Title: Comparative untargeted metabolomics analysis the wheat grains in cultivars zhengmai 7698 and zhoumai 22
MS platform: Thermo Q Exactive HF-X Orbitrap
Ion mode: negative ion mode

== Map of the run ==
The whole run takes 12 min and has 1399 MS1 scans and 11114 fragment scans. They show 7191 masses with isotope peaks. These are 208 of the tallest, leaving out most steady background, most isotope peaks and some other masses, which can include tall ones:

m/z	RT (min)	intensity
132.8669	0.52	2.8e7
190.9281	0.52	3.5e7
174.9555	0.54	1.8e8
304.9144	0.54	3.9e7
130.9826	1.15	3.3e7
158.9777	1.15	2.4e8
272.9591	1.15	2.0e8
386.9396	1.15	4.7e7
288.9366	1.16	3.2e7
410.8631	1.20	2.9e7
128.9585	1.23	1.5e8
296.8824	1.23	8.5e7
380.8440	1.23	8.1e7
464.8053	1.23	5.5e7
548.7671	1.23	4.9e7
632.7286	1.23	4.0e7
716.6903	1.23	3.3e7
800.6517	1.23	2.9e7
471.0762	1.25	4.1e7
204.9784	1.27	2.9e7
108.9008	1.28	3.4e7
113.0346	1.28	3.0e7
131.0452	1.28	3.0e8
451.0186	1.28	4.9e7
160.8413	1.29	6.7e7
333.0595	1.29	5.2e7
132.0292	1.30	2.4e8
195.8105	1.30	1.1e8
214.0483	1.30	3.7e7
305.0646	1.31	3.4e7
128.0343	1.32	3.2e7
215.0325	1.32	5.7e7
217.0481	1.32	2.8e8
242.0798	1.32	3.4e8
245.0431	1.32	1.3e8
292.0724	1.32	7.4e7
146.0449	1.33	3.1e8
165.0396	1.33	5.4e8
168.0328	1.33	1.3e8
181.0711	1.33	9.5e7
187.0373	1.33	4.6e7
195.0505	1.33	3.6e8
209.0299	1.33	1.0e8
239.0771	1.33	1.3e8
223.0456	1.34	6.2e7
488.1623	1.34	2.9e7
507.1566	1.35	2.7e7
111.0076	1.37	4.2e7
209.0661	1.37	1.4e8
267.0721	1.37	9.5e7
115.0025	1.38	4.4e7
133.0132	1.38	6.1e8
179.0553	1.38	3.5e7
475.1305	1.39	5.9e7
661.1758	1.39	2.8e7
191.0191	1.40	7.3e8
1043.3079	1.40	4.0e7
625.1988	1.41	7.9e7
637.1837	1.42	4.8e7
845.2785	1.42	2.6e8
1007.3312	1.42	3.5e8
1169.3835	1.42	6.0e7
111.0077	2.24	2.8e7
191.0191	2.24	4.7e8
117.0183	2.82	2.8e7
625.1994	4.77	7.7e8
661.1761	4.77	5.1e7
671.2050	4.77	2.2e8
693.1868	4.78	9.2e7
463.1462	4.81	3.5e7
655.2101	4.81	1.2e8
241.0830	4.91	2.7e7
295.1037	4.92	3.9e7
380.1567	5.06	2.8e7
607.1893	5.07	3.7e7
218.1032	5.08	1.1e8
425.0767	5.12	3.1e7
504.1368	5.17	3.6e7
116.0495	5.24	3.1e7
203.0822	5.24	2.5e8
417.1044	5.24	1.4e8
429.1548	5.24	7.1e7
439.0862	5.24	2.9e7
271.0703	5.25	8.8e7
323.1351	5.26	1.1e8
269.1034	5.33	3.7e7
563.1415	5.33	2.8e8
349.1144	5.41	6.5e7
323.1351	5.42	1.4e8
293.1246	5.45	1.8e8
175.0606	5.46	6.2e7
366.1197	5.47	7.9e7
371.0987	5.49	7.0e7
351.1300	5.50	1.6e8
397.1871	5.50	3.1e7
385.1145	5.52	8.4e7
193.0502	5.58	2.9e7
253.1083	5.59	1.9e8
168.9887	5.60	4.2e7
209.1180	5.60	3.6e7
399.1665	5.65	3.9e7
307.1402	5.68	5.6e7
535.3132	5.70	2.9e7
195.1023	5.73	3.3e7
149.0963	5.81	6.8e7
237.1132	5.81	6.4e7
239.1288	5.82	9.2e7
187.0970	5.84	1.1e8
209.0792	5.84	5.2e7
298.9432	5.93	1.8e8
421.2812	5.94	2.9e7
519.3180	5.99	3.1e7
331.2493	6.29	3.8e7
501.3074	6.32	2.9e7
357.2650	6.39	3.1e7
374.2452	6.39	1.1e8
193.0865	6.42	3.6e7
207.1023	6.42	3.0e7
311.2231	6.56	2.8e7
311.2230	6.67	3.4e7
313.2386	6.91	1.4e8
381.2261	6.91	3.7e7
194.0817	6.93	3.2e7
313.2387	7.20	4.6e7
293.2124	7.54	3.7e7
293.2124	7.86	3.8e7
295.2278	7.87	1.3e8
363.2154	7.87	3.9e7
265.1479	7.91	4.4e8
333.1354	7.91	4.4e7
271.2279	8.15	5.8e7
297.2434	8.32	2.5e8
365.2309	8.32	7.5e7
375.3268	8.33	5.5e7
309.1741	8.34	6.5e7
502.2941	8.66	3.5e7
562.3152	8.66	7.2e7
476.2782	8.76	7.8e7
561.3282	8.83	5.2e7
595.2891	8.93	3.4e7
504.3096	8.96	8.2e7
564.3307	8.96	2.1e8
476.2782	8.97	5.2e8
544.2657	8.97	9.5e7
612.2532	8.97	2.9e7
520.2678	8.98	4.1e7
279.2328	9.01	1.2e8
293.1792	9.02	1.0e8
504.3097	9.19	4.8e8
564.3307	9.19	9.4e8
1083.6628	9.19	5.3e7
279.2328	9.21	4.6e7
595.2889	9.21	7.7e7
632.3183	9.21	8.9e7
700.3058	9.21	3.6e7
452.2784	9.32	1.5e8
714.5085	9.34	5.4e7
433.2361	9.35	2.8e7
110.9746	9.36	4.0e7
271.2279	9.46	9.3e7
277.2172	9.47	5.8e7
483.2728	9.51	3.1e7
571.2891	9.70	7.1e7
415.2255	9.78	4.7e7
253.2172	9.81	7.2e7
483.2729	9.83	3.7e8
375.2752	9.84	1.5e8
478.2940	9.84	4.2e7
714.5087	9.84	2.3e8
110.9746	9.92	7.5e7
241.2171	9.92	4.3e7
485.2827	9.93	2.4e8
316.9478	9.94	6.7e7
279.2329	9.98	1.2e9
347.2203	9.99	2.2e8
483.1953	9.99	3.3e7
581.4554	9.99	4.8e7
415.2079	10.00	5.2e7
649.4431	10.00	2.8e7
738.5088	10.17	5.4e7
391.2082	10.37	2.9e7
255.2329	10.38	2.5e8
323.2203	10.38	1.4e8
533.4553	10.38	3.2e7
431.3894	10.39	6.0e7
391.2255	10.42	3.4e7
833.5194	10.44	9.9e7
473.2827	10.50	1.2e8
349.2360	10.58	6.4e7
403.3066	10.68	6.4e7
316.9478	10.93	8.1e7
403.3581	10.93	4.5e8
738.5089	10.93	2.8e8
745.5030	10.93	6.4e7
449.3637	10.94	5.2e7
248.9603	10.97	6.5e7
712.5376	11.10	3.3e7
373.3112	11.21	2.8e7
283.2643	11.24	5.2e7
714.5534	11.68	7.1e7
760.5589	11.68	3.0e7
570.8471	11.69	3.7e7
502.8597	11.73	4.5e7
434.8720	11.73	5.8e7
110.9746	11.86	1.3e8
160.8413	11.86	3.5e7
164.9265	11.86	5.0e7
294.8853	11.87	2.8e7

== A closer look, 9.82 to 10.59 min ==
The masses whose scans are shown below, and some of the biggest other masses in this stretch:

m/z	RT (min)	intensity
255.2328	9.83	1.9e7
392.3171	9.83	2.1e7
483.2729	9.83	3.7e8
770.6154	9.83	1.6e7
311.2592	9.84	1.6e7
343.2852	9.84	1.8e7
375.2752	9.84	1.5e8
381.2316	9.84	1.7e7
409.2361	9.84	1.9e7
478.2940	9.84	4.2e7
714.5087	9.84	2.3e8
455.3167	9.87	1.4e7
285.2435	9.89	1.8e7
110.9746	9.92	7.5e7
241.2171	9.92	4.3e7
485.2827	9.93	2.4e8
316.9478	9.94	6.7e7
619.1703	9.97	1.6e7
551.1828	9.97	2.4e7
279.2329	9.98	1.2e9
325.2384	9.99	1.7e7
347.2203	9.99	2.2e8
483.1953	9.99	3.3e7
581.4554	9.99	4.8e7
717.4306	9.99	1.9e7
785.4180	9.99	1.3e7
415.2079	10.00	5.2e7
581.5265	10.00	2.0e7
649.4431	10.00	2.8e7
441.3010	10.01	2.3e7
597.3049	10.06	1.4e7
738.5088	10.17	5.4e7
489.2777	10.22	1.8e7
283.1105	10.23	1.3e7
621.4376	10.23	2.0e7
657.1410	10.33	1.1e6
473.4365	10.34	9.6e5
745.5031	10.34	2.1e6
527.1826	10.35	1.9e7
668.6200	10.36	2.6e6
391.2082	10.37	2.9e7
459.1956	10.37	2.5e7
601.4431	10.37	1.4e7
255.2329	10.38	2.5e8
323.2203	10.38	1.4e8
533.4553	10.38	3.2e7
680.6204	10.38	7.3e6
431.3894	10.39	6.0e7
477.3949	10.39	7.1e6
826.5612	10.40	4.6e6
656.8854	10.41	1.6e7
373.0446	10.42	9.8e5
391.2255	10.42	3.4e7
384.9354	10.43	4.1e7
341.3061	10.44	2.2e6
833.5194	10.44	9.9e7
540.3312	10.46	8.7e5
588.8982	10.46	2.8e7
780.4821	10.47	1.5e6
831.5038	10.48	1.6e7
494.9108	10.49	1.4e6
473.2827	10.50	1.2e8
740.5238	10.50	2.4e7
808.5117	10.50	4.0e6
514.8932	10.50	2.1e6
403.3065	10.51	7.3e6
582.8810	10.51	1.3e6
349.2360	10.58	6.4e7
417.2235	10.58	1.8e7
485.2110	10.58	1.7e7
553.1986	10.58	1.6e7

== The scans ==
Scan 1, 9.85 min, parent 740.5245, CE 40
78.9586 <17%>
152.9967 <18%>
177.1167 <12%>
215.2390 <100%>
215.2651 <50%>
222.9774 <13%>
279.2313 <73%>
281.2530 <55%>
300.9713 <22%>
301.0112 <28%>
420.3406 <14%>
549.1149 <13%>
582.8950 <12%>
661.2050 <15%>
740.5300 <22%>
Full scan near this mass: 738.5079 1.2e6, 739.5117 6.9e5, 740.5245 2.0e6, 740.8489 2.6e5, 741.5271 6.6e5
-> Ion formula C41H75NO8P-; adduct and structure open.

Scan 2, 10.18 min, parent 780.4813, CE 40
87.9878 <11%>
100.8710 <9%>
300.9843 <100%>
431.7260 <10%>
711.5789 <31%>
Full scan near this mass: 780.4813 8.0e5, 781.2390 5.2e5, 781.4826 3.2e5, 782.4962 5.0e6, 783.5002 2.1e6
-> Tentative composition C40H72NNaO10P-. Another ion of the same compound would help confirm this.

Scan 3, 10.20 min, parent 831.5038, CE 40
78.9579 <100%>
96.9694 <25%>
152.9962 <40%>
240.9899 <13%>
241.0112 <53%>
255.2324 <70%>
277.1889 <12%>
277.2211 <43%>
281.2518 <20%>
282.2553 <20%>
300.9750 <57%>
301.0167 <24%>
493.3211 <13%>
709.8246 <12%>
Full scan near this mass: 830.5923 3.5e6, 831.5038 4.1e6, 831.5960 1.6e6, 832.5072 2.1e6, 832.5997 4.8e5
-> Ion C43H76O13P-, likely [M-H]- of C43H77O13P; structure open.

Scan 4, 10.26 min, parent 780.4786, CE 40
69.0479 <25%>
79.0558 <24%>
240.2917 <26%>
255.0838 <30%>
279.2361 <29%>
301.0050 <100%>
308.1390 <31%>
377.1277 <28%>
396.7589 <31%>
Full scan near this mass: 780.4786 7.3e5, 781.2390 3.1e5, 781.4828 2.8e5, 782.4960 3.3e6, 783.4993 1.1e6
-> Tentative composition C42H71NO10P-. This scan alone may not settle the call.

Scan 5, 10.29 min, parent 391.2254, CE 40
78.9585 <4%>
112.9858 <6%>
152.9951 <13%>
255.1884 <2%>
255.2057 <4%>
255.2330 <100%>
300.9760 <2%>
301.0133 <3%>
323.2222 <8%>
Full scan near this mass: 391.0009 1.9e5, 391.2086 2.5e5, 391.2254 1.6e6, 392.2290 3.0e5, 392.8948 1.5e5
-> Tentative composition C19H36O6P-. Another ion of the same compound would help confirm this.

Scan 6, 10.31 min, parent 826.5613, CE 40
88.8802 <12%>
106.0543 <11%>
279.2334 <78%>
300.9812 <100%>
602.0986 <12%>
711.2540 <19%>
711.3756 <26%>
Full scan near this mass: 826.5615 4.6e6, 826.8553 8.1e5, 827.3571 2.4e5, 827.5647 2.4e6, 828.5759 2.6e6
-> Tentative composition C45H81NO10P-. Much of the strong signal is not assigned to this ion.

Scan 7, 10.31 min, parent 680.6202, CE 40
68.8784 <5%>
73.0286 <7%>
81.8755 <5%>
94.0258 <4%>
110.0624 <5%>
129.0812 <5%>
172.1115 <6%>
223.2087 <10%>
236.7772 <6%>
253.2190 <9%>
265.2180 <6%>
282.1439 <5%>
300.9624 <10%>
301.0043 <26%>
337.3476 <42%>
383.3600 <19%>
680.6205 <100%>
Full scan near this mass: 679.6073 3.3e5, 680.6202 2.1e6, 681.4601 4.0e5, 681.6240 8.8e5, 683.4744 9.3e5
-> No formula scored well. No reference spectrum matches.

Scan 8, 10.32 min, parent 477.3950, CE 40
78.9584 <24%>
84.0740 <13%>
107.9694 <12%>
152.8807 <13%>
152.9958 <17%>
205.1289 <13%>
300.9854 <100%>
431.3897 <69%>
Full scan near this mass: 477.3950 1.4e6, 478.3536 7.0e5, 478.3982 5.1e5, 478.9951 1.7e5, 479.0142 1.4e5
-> Tentative composition C30H53O4-. Another ion of the same compound would help confirm this. Much of the strong signal is not assigned to this ion.

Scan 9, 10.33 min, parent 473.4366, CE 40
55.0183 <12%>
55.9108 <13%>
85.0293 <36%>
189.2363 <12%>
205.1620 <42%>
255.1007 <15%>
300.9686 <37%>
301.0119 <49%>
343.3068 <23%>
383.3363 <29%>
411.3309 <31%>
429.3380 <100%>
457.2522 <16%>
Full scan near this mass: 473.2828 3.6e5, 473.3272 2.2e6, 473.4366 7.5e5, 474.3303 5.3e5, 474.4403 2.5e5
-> No formula scored well. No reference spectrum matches. The spectrum may be mixed.

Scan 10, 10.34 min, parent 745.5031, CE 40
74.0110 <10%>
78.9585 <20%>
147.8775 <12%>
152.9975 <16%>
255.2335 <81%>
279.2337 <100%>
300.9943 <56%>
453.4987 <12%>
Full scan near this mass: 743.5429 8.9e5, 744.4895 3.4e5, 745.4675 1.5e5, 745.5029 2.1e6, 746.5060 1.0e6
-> Peaks explained: 453.4987 C31H65O-, 78.9585 O3P-. Ion formula C40H74O10P-; adduct and structure open.

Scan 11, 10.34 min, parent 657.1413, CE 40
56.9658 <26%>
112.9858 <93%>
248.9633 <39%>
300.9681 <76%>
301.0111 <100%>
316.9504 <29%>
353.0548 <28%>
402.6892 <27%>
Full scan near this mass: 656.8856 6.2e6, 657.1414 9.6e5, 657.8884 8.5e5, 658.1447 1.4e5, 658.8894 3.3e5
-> Likely inorganic or metal-containing ion. Confidence 0.80. The spectrum may be mixed.

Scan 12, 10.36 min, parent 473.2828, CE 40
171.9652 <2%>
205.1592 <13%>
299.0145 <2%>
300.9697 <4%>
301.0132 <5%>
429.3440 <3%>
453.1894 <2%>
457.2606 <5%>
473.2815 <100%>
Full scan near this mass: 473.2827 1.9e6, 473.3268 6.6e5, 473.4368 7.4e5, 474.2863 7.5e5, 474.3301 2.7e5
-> Tentative composition C28H42O4P-. This scan alone may not settle the call. The spectrum may be mixed.

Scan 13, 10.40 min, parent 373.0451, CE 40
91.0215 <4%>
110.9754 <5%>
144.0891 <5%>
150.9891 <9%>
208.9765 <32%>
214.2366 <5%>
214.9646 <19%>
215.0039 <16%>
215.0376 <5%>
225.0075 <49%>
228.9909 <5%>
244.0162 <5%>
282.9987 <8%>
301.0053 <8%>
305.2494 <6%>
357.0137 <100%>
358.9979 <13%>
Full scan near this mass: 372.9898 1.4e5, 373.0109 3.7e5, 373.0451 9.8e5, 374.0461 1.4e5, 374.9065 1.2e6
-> Tentative formulas, best first: C12H13N4O8S- 0.16. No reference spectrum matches.

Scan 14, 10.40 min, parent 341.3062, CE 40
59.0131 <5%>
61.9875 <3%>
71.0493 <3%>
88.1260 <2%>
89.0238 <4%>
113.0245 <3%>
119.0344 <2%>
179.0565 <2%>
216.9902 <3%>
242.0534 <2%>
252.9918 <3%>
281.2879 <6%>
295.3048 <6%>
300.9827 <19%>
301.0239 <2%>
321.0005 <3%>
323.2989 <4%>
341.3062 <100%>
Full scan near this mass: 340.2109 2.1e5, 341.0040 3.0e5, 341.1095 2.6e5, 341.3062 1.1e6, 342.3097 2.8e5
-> No formula scored well. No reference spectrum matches.

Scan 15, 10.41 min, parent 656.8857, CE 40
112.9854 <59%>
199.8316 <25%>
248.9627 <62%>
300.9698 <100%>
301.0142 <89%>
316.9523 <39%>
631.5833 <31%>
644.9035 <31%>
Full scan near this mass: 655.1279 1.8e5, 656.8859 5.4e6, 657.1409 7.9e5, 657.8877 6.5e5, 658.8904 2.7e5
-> Likely inorganic or metal-containing ion. Confidence 0.80.

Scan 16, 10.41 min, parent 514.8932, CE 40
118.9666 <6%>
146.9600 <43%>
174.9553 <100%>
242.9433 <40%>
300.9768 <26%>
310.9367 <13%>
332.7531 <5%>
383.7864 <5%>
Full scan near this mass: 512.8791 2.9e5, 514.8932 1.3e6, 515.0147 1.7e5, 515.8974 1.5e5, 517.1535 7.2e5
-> Likely inorganic or metal-containing ion. This scan alone may not settle the call. Confidence 0.78.

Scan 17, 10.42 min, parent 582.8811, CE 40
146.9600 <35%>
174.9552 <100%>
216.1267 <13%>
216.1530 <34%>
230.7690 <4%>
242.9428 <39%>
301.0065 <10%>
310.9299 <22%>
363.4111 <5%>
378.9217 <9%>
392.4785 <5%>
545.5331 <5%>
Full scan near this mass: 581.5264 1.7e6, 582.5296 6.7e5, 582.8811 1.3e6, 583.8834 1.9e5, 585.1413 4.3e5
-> Likely inorganic or metal-containing ion. Confidence 0.80.

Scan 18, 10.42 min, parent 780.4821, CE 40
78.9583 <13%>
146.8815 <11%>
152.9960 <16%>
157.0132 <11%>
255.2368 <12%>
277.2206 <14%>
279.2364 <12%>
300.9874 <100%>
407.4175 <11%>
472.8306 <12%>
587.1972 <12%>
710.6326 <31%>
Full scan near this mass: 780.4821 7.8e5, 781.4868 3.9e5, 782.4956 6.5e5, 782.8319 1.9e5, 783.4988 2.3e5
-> Assigned product ions: 157.0132 C6H5O5-, 78.9583 O3P-. Ion C42H71NO10P-, likely [M-H]- of C42H72NO10P; structure open.

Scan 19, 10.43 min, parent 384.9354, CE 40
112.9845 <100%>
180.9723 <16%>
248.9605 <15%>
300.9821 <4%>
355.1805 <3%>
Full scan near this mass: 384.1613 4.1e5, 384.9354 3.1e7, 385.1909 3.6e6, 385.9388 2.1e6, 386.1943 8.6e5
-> Likely salt cluster ion: C6O6F9Na2-. Confidence 0.96.

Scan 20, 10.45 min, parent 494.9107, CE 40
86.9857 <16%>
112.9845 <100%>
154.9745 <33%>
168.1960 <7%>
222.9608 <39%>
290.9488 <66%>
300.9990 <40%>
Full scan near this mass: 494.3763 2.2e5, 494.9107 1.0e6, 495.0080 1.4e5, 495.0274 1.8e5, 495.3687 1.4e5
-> Likely inorganic or metal-containing ion. Confidence 0.80.

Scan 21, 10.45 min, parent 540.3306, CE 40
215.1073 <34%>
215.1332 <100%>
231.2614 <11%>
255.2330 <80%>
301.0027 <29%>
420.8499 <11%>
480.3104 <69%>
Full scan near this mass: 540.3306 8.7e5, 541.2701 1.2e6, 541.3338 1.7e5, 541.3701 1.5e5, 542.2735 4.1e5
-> Ion formula C25H51NO9P-; adduct and structure open.

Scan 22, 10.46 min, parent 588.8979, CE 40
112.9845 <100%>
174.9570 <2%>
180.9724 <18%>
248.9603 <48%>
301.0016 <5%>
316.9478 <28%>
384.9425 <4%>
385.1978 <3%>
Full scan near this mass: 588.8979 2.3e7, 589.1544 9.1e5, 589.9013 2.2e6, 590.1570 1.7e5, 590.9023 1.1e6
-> Likely inorganic or metal-containing ion. Confidence 0.80.

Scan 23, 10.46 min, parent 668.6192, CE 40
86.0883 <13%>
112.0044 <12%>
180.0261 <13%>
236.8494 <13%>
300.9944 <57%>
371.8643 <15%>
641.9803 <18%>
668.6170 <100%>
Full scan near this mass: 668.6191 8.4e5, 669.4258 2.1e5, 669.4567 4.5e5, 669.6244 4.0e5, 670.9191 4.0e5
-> Tentative composition C41H82NO5-. This scan alone may not settle the call. Much of the strong signal is not assigned to this ion.

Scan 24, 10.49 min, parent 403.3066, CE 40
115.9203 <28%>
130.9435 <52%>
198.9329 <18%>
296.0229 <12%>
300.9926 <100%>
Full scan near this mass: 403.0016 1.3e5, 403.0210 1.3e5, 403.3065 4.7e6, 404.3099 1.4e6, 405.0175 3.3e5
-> Tentative composition C22H43O6-. Much of the strong signal is not assigned to this ion.

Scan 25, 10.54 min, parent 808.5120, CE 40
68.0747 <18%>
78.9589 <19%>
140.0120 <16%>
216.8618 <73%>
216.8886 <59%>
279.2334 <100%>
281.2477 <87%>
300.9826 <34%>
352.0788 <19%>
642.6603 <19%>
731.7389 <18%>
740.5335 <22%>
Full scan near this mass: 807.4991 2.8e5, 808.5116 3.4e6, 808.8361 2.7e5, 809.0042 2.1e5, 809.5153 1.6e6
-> Fragment formulas: 281.2477 C18H33O2-, 78.9589 O3P-. Tentative composition C44H75NO10P-.

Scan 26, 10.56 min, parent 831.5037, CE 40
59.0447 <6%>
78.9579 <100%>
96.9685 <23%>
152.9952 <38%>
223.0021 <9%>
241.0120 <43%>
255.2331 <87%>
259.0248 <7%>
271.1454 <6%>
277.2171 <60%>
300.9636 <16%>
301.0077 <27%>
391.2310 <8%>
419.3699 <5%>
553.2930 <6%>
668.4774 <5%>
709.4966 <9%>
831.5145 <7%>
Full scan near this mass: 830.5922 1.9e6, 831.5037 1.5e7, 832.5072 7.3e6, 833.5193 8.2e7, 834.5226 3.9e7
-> Ion C43H76O13P-, likely [M-H]- of C43H77O13P; structure open. Confidence 0.96. Class: Glycerophospholipids.

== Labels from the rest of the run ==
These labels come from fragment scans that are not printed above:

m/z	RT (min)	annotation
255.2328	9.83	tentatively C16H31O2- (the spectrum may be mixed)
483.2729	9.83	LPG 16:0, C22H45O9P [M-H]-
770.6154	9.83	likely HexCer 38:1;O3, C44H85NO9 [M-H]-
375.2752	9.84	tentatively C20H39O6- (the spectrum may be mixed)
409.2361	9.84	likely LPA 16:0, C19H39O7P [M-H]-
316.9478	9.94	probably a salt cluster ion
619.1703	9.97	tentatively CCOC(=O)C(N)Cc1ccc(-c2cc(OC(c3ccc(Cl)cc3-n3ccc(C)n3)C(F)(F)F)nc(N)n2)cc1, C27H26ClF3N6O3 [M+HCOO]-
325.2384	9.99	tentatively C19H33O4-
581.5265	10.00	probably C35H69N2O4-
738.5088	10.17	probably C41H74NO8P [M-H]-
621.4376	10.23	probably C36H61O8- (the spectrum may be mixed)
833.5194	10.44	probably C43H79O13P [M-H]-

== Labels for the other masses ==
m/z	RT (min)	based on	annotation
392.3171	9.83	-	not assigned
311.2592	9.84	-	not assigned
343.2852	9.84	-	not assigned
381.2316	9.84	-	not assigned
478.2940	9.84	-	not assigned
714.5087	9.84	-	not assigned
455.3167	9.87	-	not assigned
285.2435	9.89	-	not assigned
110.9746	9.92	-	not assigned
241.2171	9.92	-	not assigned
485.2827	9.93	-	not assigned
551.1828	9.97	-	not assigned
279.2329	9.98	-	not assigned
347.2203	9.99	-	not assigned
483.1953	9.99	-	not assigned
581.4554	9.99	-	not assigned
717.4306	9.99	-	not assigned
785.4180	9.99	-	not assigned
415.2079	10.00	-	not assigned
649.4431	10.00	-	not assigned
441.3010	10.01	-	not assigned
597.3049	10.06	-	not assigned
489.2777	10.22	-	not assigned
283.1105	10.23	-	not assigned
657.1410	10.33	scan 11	probably an inorganic or metal-containing ion
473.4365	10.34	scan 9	not assigned
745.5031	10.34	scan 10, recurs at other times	probably C40H74O10P- (perhaps background, or a peak's tail)
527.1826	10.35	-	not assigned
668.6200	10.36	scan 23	tentatively C41H82NO5- (the spectrum may be mixed)
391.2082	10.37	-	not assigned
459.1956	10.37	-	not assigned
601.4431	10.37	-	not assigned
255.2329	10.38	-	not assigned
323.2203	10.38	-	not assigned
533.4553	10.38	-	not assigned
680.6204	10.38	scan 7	not assigned
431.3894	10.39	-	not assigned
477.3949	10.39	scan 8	tentatively C30H53O4- (the spectrum may be mixed)
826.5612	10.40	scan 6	tentatively C45H81NO10P- (the spectrum may be mixed)
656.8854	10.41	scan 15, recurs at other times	probably an inorganic or metal-containing ion (perhaps background, or a peak's tail)
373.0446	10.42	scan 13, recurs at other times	not assigned (perhaps background, or a peak's tail)
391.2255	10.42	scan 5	tentatively C19H36O6P-
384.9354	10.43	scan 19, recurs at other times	probably a salt cluster ion (perhaps background, or a peak's tail)
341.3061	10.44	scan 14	not assigned
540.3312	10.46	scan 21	probably C25H51NO9P-
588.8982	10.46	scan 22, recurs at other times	probably an inorganic or metal-containing ion (perhaps background, or a peak's tail)
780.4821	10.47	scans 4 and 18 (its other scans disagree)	probably C42H72NO10P [M-H]-
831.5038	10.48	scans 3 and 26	probably C43H77O13P [M-H]-
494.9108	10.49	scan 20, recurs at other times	probably an inorganic or metal-containing ion (perhaps background, or a peak's tail)
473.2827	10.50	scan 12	tentatively C28H42O4P- (the spectrum may be mixed)
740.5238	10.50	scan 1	probably C41H75NO8P-
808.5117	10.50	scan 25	tentatively C44H75NO10P-
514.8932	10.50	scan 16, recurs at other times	probably an inorganic or metal-containing ion (perhaps background, or a peak's tail)
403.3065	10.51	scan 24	tentatively C22H43O6- (the spectrum may be mixed)
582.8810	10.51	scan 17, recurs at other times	probably an inorganic or metal-containing ion (perhaps background, or a peak's tail)
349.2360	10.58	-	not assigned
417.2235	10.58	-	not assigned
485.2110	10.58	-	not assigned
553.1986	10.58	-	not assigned